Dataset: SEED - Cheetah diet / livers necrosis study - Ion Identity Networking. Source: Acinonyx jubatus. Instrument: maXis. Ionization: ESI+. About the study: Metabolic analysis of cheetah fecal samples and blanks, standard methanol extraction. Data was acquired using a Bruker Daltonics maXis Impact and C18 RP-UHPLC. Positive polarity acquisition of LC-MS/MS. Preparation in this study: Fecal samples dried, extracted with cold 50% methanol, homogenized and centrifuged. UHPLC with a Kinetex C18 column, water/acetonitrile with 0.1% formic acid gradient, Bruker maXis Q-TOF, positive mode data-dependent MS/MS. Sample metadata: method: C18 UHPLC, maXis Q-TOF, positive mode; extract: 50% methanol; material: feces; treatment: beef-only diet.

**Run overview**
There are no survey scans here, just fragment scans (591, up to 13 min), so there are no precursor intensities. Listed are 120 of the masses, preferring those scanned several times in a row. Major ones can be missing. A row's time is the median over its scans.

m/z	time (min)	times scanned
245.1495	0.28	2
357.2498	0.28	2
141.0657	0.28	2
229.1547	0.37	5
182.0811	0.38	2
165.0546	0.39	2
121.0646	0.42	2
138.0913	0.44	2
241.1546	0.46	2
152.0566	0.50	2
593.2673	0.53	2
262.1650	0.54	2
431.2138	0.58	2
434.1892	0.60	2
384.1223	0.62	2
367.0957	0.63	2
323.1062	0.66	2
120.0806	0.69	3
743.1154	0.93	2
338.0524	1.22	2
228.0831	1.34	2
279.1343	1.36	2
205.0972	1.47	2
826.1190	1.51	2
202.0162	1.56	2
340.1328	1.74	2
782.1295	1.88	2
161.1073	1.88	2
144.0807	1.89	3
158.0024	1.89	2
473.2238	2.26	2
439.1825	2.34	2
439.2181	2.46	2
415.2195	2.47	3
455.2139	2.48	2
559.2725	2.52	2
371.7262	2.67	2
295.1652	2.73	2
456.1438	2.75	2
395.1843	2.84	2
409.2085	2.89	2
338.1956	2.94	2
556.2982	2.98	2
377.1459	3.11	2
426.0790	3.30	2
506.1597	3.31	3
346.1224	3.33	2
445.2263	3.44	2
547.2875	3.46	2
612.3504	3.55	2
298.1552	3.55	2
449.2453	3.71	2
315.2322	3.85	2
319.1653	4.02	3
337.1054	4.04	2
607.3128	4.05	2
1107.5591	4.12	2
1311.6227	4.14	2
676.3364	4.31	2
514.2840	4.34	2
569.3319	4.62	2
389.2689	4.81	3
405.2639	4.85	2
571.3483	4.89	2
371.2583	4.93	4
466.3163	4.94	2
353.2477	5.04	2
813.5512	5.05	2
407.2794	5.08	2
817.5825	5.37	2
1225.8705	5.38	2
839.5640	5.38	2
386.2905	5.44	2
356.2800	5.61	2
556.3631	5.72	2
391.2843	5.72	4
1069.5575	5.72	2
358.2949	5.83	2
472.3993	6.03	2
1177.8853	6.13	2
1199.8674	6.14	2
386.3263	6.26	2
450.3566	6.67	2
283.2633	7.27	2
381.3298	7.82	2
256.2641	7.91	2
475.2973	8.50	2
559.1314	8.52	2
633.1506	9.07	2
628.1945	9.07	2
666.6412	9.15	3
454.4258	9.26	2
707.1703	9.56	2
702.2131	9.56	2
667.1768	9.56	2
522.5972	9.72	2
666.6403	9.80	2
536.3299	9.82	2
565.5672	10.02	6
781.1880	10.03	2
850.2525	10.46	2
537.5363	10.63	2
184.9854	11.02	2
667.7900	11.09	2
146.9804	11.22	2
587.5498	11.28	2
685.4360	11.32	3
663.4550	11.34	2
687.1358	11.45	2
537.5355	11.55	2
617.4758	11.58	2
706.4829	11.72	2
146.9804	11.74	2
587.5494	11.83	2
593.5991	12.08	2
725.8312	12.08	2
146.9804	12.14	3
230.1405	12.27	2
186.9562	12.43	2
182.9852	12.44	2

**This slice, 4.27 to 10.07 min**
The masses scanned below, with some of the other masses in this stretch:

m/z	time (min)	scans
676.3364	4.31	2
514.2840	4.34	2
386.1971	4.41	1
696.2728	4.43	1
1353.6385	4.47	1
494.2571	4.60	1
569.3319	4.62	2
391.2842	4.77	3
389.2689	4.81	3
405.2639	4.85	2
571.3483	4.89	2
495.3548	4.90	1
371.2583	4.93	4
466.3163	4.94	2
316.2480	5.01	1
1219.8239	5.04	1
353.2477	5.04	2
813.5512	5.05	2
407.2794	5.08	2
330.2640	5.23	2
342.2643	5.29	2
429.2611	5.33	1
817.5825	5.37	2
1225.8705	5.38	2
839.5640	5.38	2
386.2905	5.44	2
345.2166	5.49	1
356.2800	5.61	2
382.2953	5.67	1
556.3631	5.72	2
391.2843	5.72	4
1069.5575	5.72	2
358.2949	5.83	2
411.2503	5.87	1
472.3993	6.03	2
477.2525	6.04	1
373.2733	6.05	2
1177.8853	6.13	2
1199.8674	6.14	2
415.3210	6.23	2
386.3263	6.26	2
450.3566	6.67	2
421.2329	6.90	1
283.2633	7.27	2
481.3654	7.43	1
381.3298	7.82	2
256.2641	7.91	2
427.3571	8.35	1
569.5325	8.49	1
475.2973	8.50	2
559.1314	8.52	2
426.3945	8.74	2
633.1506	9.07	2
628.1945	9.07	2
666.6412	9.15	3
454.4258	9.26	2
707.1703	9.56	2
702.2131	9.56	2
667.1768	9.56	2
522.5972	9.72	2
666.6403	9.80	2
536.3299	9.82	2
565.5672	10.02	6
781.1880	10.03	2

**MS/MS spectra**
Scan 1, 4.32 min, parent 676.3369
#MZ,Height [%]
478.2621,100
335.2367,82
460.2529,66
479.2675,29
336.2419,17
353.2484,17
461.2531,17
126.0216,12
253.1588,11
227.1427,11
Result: Likely formula C32H53NO12S ([M+H]+, ion C32H54NO12S+). Estimated probability 0.83. Class: Steroids and steroid derivatives.
Peaks:
  m/z 126.0216 C2H8NO3S+
  m/z 227.1427 C16H19O+
  m/z 253.1588 C18H21O+
  m/z 335.2367 C24H31O+
  m/z 353.2484 C24H33O2+
  m/z 460.2529 C22H38NO9+
  m/z 461.2531 C26H37O7+
  m/z 478.2621 C26H40NO5S+

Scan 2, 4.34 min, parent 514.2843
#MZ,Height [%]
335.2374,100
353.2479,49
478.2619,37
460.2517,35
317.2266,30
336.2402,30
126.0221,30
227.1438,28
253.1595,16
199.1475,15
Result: [M+H]+ of C26H43NO7S, probably 7-oxo-taurodeoxycholate, CC(CCC(=O)NCCS(=O)(=O)O)C1CCC2C3C(=O)CC4CC(O)CCC4(C)C3CC(O)C12C. Estimated probability 0.70.
Peaks:
  m/z 126.0221 C2H8NO3S+
  m/z 199.1475 C15H19+
  m/z 227.1438 C16H19O+
  m/z 253.1595 C18H21O+
  m/z 317.2266 C24H29+
  m/z 335.2374 C24H31O+
  m/z 353.2479 C24H33O2+
  m/z 460.2517 C26H38NO4S+
  m/z 478.2619 C26H40NO5S+
Chance of each structure for C26H43NO7S [M+H]+:
  7-oxo-taurodeoxycholate, CC(CCC(=O)NCCS(=O)(=O)O)C1CCC2C3C(=O)CC4CC(O)CCC4(C)C3CC(O)C12C: 0.70
  something else: 0.30

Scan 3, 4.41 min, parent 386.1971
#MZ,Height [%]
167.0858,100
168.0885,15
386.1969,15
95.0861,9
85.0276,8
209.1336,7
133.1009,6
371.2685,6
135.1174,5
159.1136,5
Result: By mass alone: 133.1009 C10H13+, 95.0861 C7H11+.

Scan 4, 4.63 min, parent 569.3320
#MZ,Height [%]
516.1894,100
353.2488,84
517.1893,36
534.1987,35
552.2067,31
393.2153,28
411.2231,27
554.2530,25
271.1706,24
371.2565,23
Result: Tentative composition C30H49O10+. Much of the strong signal is not assigned to this ion.

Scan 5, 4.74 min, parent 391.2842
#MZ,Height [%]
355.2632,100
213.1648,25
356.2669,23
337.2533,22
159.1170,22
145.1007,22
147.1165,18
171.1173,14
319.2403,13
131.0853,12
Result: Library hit: cholic acid; C24H40O5; [M+H-H2O]+; CC(CCC(=O)O)C1CCC2C3C(O)CC4CC(O)CCC4(C)C3CC(O)C12C. The spectrum does not separate it from Muricholic acid (CC(CCC(=O)O)C1CCC2C3C(O)C(O)C4CC(O)CCC4(C)C3CCC12C).
Peaks:
  m/z 131.0853 C10H11+
  m/z 145.1007 C11H13+
  m/z 147.1165 C11H15+
  m/z 159.1170 C12H15+
  m/z 171.1173 C13H15+
  m/z 337.2533 C24H33O+
  m/z 355.2632 C24H35O2+

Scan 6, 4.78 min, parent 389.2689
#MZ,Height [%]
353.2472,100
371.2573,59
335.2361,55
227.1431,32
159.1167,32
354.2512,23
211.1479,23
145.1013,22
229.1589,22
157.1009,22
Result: Tentatively 7-Ketodeoxycholic acid, CC(CCC(=O)O)C1CCC2C3C(=O)CC4CC(O)CCC4(C)C3CC(O)C12C (C24H38O5, [M+H-H2O]+). Estimated probability 0.68.
Peaks:
  m/z 145.1013 C11H13+
  m/z 157.1009 C12H13+
  m/z 159.1167 C12H15+
  m/z 211.1479 C16H19+
  m/z 227.1431 C16H19O+
  m/z 229.1589 C16H21O+
  m/z 335.2361 C24H31O+
  m/z 353.2472 C24H33O2+
  m/z 371.2573 C24H35O3+
Chance of each structure:
  7-Ketodeoxycholic acid, CC(CCC(=O)O)C1CCC2C3C(=O)CC4CC(O)CCC4(C)C3CC(O)C12C as [M+H-H2O]+: 0.68
  CC(CCC(=O)O)C1CCC2C3=CCC4CC(O)CCC4(C)C3=CC(O)C21C as [M+H]+: 0.04
  something else: 0.28

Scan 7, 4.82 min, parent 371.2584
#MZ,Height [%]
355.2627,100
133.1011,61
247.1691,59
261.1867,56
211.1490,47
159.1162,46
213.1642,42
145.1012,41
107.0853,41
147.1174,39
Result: Ion formula C24H35O3+; adduct and structure open. Estimated probability 1.00.
Peaks:
  m/z 107.0853 C8H11+
  m/z 133.1011 C10H13+
  m/z 145.1012 C11H13+
  m/z 147.1174 C11H15+
  m/z 159.1162 C12H15+
  m/z 213.1642 C16H21+
  m/z 247.1691 C16H23O2+

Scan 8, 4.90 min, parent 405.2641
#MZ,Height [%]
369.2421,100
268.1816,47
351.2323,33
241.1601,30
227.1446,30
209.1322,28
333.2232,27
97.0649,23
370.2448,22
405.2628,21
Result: [M+H]+ of C24H36O5; a weak lead is 7alpha,12alpha-dihydroxy-3-oxochol-4-en-24-oate, CC(CCC(=O)O)C1CCC2C3C(O)CC4=CC(=O)CCC4(C)C3CC(O)C12C or something close to it. Estimated probability 0.51.
Peaks:
  m/z 97.0649 C6H9O+
  m/z 209.1322 C16H17+
  m/z 268.1816 C19H24O+•
  m/z 351.2323 C24H31O2+
  m/z 369.2421 C24H33O3+
  m/z 405.2628 C24H37O5+ precursor
Chance of each structure for C24H36O5 [M+H]+:
  7alpha,12alpha-dihydroxy-3-oxochol-4-en-24-oate, CC(CCC(=O)O)C1CCC2C3C(O)CC4=CC(=O)CCC4(C)C3CC(O)C12C: 0.36
  3alpha,12alpha-Dihydroxy-6-oxo-5beta-chol-7-en-24-oic Acid, CC(CCC(=O)O)C1CCC2C3=CC(=O)C4CC(O)CCC4(C)C3CC(O)C21C: 0.12
  something else: 0.52

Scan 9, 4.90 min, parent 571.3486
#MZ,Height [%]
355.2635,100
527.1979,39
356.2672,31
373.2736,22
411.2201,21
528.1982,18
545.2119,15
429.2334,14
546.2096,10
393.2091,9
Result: Ion formula C30H51O10+; adduct and structure open. A better scan would help confirm this. Much of the strong signal is not assigned to this ion.

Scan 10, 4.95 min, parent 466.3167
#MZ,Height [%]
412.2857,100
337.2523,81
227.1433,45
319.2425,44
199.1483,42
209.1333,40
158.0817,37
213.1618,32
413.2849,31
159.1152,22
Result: Level 2: glycocholic acid | C26H43NO6 | [M+H]+ | CC(CCC(=O)NCC(=O)O)C1CCC2C3C(O)CC4CC(O)CCC4(C)C3CC(O)C12C.
Peaks:
  m/z 158.0817 C7H12NO3+
  m/z 199.1483 C15H19+
  m/z 209.1333 C16H17+
  m/z 227.1433 C16H19O+
  m/z 319.2425 C24H31+
  m/z 337.2523 C24H33O+
  m/z 412.2857 C26H38NO3+

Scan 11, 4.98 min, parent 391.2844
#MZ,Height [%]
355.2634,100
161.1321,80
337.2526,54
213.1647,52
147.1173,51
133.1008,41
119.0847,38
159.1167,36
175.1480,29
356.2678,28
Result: [M+H-H2O]+ of cholic acid (C24H40O5); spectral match. C(CC(C)C1CCC2C3C(O)CC4CC(O)CCC4(C)C3CC(O)C12C)C(=O)O The spectrum does not separate it from Muricholic acid (CC(CCC(=O)O)C1CCC2C3C(O)C(O)C4CC(O)CCC4(C)C3CCC12C).
Peaks:
  m/z 119.0847 C9H11+
  m/z 133.1008 C10H13+
  m/z 147.1173 C11H15+
  m/z 159.1167 C12H15+
  m/z 161.1321 C12H17+
  m/z 175.1480 C13H19+
  m/z 337.2526 C24H33O+
  m/z 355.2634 C24H35O2+

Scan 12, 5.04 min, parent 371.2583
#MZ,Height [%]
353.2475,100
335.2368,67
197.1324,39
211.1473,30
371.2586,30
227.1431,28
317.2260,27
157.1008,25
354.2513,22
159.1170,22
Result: Ion formula C24H35O3+; adduct and structure open. Possibly formed in the source. Estimated probability 1.00.
Peaks:
  m/z 157.1008 C12H13+
  m/z 159.1170 C12H15+
  m/z 197.1324 C15H17+
  m/z 211.1473 C16H19+
  m/z 227.1431 C16H19O+
  m/z 317.2260 C24H29+
  m/z 335.2368 C24H31O+
  m/z 353.2475 C24H33O2+
  m/z 371.2586 C24H35O3+ precursor

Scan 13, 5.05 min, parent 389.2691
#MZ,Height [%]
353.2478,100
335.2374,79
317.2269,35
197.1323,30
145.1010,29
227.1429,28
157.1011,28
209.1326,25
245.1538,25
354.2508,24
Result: Ion formula C24H37O4+; adduct and structure open. Estimated probability 1.00. Class: Steroids and steroid derivatives.
Peaks:
  m/z 145.1010 C11H13+
  m/z 157.1011 C12H13+
  m/z 197.1323 C15H17+
  m/z 209.1326 C16H17+
  m/z 227.1429 C16H19O+
  m/z 245.1538 C16H21O2+
  m/z 317.2269 C24H29+
  m/z 335.2374 C24H31O+
  m/z 353.2478 C24H33O2+

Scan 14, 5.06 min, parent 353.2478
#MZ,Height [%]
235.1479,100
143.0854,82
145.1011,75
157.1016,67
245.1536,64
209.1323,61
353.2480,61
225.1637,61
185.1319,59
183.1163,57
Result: Ion formula C24H33O2+; adduct and structure open. Possibly formed in the source. Estimated probability 1.00.
Peaks:
  m/z 143.0854 C11H11+
  m/z 145.1011 C11H13+
  m/z 157.1016 C12H13+
  m/z 183.1163 C14H15+
  m/z 185.1319 C14H17+
  m/z 209.1323 C16H17+
  m/z 225.1637 C17H21+
  m/z 235.1479 C18H19+
  m/z 245.1536 C16H21O2+
  m/z 353.2480 C24H33O2+ precursor

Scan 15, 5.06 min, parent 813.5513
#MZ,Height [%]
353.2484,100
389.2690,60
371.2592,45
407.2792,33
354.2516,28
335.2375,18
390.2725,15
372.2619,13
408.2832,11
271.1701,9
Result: Ion formula C48H77O10+; adduct and structure open. Estimated probability 1.00.
Peaks:
  m/z 271.1701 C18H23O2+
  m/z 335.2375 C24H31O+
  m/z 353.2484 C24H33O2+
  m/z 371.2592 C24H35O3+
  m/z 389.2690 C24H37O4+
  m/z 407.2792 C24H39O5+

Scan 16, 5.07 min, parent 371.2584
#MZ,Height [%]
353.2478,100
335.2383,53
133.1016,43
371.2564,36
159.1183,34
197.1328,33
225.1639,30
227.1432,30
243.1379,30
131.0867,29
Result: Ion formula C24H35O3+; adduct and structure open. Estimated probability 1.00. Class: Steroids and steroid derivatives. Possibly formed in the source.
Peaks:
  m/z 133.1016 C10H13+
  m/z 197.1328 C15H17+
  m/z 225.1639 C17H21+
  m/z 227.1432 C16H19O+
  m/z 243.1379 C16H19O2+
  m/z 353.2478 C24H33O2+
  m/z 371.2564 C24H35O3+ precursor

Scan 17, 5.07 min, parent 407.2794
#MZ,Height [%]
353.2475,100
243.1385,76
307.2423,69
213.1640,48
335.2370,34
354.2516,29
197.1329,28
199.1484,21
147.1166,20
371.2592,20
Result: C24H38O5, seen as [M+H]+. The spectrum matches 3-alpha-7-beta-12-keto, CC(CCC(=O)O)C1CCC2C3C(O)CC4CC(O)CCC4(C)C3CC(=O)C12C (MSI level 2).
Peaks:
  m/z 147.1166 C11H15+
  m/z 197.1329 C15H17+
  m/z 199.1484 C15H19+
  m/z 213.1640 C16H21+
  m/z 307.2423 C23H31+
  m/z 335.2370 C24H31O+
  m/z 353.2475 C24H33O2+
  m/z 371.2592 C24H35O3+

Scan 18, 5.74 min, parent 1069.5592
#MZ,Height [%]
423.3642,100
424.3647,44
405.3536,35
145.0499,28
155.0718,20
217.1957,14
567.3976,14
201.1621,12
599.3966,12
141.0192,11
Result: Tentative composition C54H85O21+. Another ion of the same compound would help confirm this.

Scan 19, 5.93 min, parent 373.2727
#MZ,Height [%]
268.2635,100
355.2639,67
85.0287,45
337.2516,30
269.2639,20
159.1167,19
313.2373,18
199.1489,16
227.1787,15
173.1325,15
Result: Tentative composition C24H37O3+. Estimated probability 0.69. Class: Steroids and steroid derivatives.
Peaks:
  m/z 85.0287 C4H5O2+
  m/z 159.1167 C12H15+
  m/z 173.1325 C13H17+
  m/z 199.1489 C15H19+
  m/z 227.1787 C17H23+
  m/z 337.2516 C24H33O+
  m/z 355.2639 C24H35O2+

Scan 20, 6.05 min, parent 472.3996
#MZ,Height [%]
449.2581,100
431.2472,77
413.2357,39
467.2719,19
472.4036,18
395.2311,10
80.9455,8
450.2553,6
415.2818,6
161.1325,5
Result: Tentative composition C27H54NO5+. A better scan would help confirm this. Much of the strong signal is not assigned to this ion.

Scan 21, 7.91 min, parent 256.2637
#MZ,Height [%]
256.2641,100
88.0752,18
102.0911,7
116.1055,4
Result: Likely Palmitamide, CCCCCCCCCCCCCCCC(N)=O or a close isomer (C16H33NO, [M+H]+). Estimated probability 0.77.
Peaks:
  m/z 88.0752 C4H10NO+
  m/z 102.0911 C5H12NO+
  m/z 256.2641 C16H34NO+ precursor

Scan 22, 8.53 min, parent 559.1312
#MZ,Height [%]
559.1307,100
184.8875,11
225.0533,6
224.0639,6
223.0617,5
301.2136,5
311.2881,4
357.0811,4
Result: Likely siloxane background ion. A better scan would help confirm this. Estimated probability 0.93.

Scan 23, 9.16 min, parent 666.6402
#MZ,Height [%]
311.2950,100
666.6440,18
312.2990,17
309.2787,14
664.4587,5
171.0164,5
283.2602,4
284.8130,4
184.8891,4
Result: Formula candidates: C42H84NO4+ 0.80. Assuming C42H84NO4+: assigned product ions: 311.2950 C20H39O2+, 309.2787 C20H37O2+.

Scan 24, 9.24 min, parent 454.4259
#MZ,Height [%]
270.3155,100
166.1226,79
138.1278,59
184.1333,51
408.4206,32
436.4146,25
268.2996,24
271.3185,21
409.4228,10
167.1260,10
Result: [M+H]+ of C28H55NO3; a weak lead is 10-(octadecylamino)-10-oxodecanoic acid, CCCCCCCCCCCCCCCCCCNC(=O)CCCCCCCCC(=O)O or something close to it. Estimated probability 0.69.
Peaks:
  m/z 138.1278 C9H16N+
  m/z 166.1226 C10H16NO+
  m/z 184.1333 C10H18NO2+
  m/z 268.2996 C18H38N+
  m/z 270.3155 C18H40N+
  m/z 408.4206 C27H54NO+
  m/z 436.4146 C28H54NO2+

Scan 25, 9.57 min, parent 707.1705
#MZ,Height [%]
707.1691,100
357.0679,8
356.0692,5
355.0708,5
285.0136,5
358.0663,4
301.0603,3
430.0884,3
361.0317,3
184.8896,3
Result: Likely siloxane background ion. A better scan would help confirm this. Estimated probability 0.82.

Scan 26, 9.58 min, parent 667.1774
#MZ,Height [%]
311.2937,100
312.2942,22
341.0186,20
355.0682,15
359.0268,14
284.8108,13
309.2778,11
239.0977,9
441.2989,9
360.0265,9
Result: Likely siloxane background ion. Estimated probability 0.95.

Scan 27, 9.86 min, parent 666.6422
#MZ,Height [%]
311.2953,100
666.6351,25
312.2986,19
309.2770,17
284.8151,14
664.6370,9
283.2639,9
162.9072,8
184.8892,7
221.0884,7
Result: Formula candidates: C42H84NO4+ 0.19.

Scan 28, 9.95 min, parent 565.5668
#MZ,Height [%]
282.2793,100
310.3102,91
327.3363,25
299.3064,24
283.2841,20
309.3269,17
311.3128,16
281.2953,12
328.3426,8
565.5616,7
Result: Likely N-[2-(hexadecanoylamino)ethyl]octadecanamide, CCCCCCCCCCCCCCCCCC(=O)NCCNC(=O)CCCCCCCCCCCCCCC or a close isomer (C36H72N2O2, [M+H]+). Estimated probability 0.73.
Peaks:
  m/z 281.2953 C18H37N2+
  m/z 282.2793 C18H36NO+
  m/z 299.3064 C18H39N2O+
  m/z 309.3269 C20H41N2+
  m/z 310.3102 C20H40NO+
  m/z 327.3363 C20H43N2O+
  m/z 565.5616 C36H73N2O2+ precursor

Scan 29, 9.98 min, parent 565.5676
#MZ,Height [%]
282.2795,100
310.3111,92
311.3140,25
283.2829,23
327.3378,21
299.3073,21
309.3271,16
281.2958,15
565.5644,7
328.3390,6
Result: Likely N-[2-(hexadecanoylamino)ethyl]octadecanamide, CCCCCCCCCCCCCCCCCC(=O)NCCNC(=O)CCCCCCCCCCCCCCC or a close isomer (C36H72N2O2, [M+H]+). Estimated probability 0.73. Class: Fatty Acyls.
Peaks:
  m/z 281.2958 C18H37N2+
  m/z 282.2795 C18H36NO+
  m/z 309.3271 C20H41N2+
  m/z 310.3111 C20H40NO+
  m/z 327.3378 C20H43N2O+
  m/z 565.5644 C36H73N2O2+ precursor

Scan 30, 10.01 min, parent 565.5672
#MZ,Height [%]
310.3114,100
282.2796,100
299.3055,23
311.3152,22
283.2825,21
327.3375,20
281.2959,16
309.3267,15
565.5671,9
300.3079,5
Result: Likely N-[2-(hexadecanoylamino)ethyl]octadecanamide, CCCCCCCCCCCCCCCCCC(=O)NCCNC(=O)CCCCCCCCCCCCCCC or a close isomer (C36H72N2O2, [M+H]+). Estimated probability 0.73.
Peaks:
  m/z 281.2959 C18H37N2+
  m/z 282.2796 C18H36NO+
  m/z 299.3055 C18H39N2O+
  m/z 309.3267 C20H41N2+
  m/z 310.3114 C20H40NO+
  m/z 327.3375 C20H43N2O+
  m/z 565.5671 C36H73N2O2+ precursor

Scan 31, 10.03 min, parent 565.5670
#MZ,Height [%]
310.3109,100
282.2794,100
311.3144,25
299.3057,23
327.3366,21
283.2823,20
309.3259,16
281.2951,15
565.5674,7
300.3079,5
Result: Likely N-[2-(hexadecanoylamino)ethyl]octadecanamide, CCCCCCCCCCCCCCCCCC(=O)NCCNC(=O)CCCCCCCCCCCCCCC or a close isomer (C36H72N2O2, [M+H]+). Estimated probability 0.73.
Peaks:
  m/z 281.2951 C18H37N2+
  m/z 282.2794 C18H36NO+
  m/z 299.3057 C18H39N2O+
  m/z 309.3259 C20H41N2+
  m/z 310.3109 C20H40NO+
  m/z 327.3366 C20H43N2O+
  m/z 565.5674 C36H73N2O2+ precursor

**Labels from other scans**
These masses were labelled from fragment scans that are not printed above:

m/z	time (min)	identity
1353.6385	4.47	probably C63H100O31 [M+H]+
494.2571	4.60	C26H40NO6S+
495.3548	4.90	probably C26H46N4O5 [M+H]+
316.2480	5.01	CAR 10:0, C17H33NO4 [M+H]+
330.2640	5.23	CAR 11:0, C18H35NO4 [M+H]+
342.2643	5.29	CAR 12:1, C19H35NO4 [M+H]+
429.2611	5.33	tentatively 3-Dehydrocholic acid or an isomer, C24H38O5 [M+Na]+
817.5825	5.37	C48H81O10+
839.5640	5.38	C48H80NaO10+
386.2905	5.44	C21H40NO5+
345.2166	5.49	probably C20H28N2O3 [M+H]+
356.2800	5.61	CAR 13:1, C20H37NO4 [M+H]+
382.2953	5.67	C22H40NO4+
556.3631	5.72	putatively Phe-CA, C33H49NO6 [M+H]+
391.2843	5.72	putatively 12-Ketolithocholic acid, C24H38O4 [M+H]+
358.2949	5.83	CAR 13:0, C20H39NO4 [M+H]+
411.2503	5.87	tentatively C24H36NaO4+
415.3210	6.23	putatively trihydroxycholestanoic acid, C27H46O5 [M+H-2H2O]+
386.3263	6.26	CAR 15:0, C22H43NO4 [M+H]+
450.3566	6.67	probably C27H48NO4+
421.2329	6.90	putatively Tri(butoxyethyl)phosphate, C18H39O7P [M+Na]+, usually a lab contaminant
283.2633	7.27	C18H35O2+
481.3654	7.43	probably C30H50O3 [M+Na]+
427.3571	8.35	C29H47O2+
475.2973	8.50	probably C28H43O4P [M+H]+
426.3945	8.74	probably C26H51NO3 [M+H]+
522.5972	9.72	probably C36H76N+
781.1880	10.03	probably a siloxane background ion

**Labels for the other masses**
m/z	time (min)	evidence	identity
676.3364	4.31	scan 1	probably C32H53NO12S [M+H]+
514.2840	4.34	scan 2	likely 7-oxo-taurodeoxycholate, C26H43NO7S [M+H]+
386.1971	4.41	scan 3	unknown
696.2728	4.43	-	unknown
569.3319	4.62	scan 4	tentatively C30H49O10+ (the spectrum may be mixed)
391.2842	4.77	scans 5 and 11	putatively cholic acid or an isomer, C24H40O5 [M+H-H2O]+
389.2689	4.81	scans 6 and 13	tentatively 7-Ketodeoxycholic acid, C24H38O5 [M+H-H2O]+
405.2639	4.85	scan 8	tentatively 7alpha,12alpha-dihydroxy-3-oxochol-4-en-24-oate or an isomer, C24H36O5 [M+H]+
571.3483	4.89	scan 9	probably C30H51O10+ (the spectrum may be mixed)
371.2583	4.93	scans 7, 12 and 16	C24H35O3+
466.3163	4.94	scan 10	putatively glycocholic acid, C26H43NO6 [M+H]+
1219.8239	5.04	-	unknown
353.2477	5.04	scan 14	C24H33O2+
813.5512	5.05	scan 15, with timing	probably [2M+H]+ of the molecule that gives 407.2794 (putatively 3-alpha-7-beta-12-keto)
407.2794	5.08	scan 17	putatively 3-alpha-7-beta-12-keto, C24H38O5 [M+H]+
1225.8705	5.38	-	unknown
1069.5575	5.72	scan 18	tentatively C54H85O21+
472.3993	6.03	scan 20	tentatively C27H54NO5+ (the spectrum may be mixed)
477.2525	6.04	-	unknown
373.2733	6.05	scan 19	tentatively C24H37O3+
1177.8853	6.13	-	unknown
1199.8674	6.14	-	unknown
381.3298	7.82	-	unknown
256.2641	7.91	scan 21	likely Palmitamide or an isomer, C16H33NO [M+H]+, usually a lab contaminant
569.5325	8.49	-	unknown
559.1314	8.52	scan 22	probably a siloxane background ion
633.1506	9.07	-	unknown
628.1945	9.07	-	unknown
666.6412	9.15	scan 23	unknown
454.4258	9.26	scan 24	tentatively 10-(octadecylamino)-10-oxodecanoic acid or an isomer, C28H55NO3 [M+H]+, usually a lab contaminant
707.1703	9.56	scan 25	probably a siloxane background ion
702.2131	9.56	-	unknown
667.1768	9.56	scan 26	probably a siloxane background ion
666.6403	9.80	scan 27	unknown
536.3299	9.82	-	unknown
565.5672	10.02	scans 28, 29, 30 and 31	likely N-[2-(hexadecanoylamino)ethyl]octadecanamide or an isomer, C36H72N2O2 [M+H]+, usually a lab contaminant

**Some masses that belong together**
- At 5.08 min, 2 masses probably come from one molecule, putatively 3-alpha-7-beta-12-keto (C24H38O5): 407.2794 [M+H]+ and 813.5512 [2M+H]+.